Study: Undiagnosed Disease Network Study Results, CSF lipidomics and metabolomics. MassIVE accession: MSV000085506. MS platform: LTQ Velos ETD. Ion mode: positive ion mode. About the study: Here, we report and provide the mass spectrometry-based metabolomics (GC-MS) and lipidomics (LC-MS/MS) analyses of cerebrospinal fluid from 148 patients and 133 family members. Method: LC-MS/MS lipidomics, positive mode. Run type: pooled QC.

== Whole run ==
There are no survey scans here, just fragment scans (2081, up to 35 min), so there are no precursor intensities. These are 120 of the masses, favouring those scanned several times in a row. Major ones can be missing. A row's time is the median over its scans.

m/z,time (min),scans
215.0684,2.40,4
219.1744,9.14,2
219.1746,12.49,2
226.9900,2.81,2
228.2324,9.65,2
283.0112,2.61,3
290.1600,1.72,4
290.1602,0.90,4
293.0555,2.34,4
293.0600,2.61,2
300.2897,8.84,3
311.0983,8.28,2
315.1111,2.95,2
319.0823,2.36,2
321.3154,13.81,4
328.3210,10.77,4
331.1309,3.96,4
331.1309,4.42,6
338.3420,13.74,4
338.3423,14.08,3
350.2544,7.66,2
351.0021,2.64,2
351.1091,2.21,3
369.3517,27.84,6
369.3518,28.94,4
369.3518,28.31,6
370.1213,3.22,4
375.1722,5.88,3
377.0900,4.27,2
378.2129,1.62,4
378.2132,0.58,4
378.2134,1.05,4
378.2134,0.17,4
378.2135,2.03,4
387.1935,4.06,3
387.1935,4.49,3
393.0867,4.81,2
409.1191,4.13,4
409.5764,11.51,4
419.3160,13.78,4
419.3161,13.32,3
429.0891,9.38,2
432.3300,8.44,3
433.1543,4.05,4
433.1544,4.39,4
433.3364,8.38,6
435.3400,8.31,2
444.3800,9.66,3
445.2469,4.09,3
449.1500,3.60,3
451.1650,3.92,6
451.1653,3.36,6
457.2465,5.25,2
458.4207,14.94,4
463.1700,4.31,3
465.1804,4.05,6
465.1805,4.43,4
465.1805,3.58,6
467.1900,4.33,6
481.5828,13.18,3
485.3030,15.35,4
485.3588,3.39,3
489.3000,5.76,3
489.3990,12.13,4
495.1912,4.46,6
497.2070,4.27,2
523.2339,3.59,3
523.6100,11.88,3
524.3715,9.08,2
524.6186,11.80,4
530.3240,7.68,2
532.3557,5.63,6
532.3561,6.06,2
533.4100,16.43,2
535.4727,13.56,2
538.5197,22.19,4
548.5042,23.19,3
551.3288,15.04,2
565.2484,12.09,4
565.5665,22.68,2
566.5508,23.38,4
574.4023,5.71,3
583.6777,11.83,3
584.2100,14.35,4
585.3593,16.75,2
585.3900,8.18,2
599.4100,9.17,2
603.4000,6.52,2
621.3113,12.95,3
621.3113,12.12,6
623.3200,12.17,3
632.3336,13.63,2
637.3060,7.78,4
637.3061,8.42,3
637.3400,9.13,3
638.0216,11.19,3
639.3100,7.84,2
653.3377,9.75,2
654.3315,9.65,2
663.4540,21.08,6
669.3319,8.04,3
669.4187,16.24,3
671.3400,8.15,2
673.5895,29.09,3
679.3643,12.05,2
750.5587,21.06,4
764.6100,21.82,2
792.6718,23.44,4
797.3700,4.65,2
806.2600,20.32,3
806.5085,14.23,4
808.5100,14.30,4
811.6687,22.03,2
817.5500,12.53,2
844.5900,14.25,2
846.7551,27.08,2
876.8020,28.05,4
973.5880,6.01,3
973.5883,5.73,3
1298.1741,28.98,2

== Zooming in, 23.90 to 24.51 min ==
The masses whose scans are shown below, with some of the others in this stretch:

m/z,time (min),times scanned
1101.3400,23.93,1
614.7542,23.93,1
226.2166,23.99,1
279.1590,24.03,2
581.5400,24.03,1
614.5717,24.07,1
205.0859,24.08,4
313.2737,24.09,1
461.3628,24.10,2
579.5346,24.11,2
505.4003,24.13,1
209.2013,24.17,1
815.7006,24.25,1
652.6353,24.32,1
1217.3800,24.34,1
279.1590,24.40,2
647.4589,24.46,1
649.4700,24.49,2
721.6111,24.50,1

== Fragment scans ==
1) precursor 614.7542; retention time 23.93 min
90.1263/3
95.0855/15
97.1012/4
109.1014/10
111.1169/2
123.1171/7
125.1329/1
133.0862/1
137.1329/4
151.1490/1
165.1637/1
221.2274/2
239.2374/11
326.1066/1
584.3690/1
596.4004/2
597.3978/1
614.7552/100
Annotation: Small ions: 165.1637 C12H21+, 151.1490 C11H19+, 137.1329 C10H17+, 133.0862 C6H13O3+, 125.1329 C9H17+, 123.1171 C9H15+, 111.1169 C8H15+, 109.1014 C8H13+, 97.1012 C7H13+, 95.0855 C7H11+.

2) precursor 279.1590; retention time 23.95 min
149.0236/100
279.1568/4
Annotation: [M+H]+ of C16H22O4; a weak lead is Dibutyl phthalate, CCCCOC(=O)c1ccccc1C(=O)OCCCC or something close to it.
Peak formulas, by exact mass:
  149.0236 C8H5O3+
  279.1568 C16H23O4+ (precursor)

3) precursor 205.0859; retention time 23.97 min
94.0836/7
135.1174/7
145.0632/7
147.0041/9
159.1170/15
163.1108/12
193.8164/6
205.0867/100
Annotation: The ion is C12H13O3+. This scan alone may not settle the call.

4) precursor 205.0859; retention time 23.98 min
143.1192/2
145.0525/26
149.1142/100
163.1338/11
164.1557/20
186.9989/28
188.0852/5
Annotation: The ion is C12H13O3+. This scan alone may not settle the call. Much of the strong signal is not assigned to this ion.

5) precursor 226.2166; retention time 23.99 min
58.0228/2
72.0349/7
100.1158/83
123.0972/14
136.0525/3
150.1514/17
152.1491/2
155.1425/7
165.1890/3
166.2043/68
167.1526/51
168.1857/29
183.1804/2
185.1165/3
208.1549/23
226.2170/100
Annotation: Best ion formula, uncertain: C14H28NO+. This scan alone may not settle the call. Much of the strong signal is not assigned to this ion.

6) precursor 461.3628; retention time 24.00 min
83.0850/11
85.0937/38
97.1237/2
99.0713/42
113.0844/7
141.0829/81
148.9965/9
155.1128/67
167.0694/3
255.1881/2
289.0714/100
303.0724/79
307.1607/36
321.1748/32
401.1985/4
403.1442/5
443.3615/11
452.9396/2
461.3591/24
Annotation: Best ion formula, uncertain: C29H49O4+. This scan alone may not settle the call. Much of the strong signal is not assigned to this ion.

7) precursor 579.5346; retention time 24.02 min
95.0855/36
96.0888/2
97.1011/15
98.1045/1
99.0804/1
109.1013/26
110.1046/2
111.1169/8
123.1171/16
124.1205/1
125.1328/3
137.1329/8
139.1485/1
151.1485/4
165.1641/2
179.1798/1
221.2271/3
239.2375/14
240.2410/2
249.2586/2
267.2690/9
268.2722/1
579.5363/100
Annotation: Best ion formula, uncertain: C37H71O4+.
Peak formulas, by exact mass:
  95.0855 C7H11+
  97.1011 C7H13+
  109.1013 C8H13+
  111.1169 C8H15+
  123.1171 C9H15+
  125.1328 C9H17+
  137.1329 C10H17+
  151.1485 C11H19+
  165.1641 C12H21+
  221.2271 C16H29+
  239.2375 C16H31O+
  249.2586 C18H33+
  267.2690 C18H35O+
  579.5363 C37H71O4+ (precursor)

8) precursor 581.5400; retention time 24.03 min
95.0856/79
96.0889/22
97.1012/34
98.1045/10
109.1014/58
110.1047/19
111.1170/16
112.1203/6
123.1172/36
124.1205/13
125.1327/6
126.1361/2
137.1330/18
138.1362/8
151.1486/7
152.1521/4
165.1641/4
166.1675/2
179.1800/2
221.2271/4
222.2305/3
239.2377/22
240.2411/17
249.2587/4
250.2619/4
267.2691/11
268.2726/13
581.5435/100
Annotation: Small ions: 165.1641 C12H21+, 151.1486 C11H19+, 137.1330 C10H17+, 125.1327 C9H17+, 123.1172 C9H15+, 111.1170 C8H15+, 109.1014 C8H13+, 97.1012 C7H13+, 95.0856 C7H11+.

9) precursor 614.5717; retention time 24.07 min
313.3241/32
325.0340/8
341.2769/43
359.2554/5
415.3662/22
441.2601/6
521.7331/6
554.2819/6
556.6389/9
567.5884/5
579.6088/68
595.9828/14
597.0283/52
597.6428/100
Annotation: Best ion formula, uncertain: C37H76NO5+. This scan alone may not settle the call.

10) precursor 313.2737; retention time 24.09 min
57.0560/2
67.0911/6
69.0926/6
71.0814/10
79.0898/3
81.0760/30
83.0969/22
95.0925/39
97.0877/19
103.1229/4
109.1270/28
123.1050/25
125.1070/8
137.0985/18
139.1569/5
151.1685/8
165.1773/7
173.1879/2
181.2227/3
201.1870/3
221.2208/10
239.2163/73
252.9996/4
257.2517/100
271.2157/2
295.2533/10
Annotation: The ion is C19H37O3+. This scan alone may not settle the call.

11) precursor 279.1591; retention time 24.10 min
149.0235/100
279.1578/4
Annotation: Likely formula C16H22O4 ([M+H]+, ion C16H23O4+).
Peak formulas, by exact mass:
  149.0235 C8H5O3+
  279.1578 C16H23O4+ (precursor)

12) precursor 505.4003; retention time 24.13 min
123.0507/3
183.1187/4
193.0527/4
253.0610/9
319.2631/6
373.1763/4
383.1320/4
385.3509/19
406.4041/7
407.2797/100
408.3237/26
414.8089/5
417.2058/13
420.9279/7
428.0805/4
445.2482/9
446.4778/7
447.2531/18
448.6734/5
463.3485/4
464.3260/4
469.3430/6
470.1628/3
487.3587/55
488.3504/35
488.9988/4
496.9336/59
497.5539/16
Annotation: Best ion formula, uncertain: C30H53N2O4+. This scan alone may not settle the call. Much of the strong signal is not assigned to this ion.

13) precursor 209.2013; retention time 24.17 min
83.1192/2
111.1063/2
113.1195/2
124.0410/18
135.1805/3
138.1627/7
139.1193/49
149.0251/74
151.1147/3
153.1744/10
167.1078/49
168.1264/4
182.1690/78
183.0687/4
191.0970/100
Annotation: The ion is C13H25N2+. This scan alone may not settle the call. Much of the strong signal is not assigned to this ion.

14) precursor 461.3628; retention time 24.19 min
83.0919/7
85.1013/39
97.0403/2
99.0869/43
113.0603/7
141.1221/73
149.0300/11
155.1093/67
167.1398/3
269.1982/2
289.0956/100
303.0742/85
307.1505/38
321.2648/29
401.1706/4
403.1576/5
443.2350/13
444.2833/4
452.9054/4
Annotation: The ion is C29H49O4+. This scan alone may not settle the call. Much of the strong signal is not assigned to this ion.

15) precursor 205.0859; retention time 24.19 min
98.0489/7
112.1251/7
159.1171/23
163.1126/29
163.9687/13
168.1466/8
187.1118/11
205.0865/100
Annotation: The ion is C12H13O3+. This scan alone may not settle the call.

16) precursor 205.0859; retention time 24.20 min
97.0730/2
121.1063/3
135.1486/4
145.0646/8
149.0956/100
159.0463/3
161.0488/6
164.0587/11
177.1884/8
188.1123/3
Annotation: Best ion formula, uncertain: C12H13O3+. This scan alone may not settle the call.
Structure candidates for C12H12O3 [M+H]+, most likely first:
  4-ethyl-7-methoxycoumarin, CCc1cc(=O)oc2cc(OC)ccc12 15%
  none of these 85%
Peak formulas, by exact mass:
  145.0646 C10H9O+
  149.0956 C10H13O+

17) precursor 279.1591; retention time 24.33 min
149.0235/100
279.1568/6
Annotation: Likely formula C16H22O4 ([M+H]+, ion C16H23O4+).
Peak formulas, by exact mass:
  149.0235 C8H5O3+
  279.1568 C16H23O4+ (precursor)

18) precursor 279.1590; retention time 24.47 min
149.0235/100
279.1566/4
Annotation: Likely formula C16H22O4 ([M+H]+, ion C16H23O4+).
Structure candidates for C16H22O4 [M+H]+, most likely first:
  Dibutyl phthalate, CCCCOC(=O)c1ccccc1C(=O)OCCCC 30%
  Octyl hydrogen phthalate, CCCCCCCCOC(=O)c1ccccc1C(=O)O 6%
  Diisobutyl phthalate, CC(C)COC(=O)c1ccccc1C(=O)OCC(C)C 6%
  none of these 58%
Peak formulas, by exact mass:
  149.0235 C8H5O3+
  279.1566 C16H23O4+ (precursor)

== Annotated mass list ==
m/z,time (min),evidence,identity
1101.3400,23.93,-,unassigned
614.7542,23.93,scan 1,unassigned
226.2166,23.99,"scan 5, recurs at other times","tentatively C14H28NO+ (the spectrum may be mixed) (perhaps background, or a peak's tail)"
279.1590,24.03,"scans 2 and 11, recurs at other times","tentatively Dibutyl phthalate or an isomer, C16H22O4 [M+H]+, usually a lab contaminant (perhaps background, or a peak's tail)"
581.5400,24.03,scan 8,unassigned
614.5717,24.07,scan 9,tentatively C37H76NO5+
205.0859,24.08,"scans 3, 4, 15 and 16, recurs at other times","probably C12H13O3+ (perhaps background, or a peak's tail)"
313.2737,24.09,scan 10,probably C19H37O3+
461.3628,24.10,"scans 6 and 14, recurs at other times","tentatively C29H49O4+ (the spectrum may be mixed) (perhaps background, or a peak's tail)"
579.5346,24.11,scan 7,tentatively C37H71O4+
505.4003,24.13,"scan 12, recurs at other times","tentatively C30H53N2O4+ (the spectrum may be mixed) (perhaps background, or a peak's tail)"
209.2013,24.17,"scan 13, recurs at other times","probably C13H25N2+ (the spectrum may be mixed) (perhaps background, or a peak's tail)"
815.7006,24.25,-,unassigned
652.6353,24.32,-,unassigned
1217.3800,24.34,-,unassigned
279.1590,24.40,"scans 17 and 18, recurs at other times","probably C16H22O4 [M+H]+ (perhaps background, or a peak's tail)"
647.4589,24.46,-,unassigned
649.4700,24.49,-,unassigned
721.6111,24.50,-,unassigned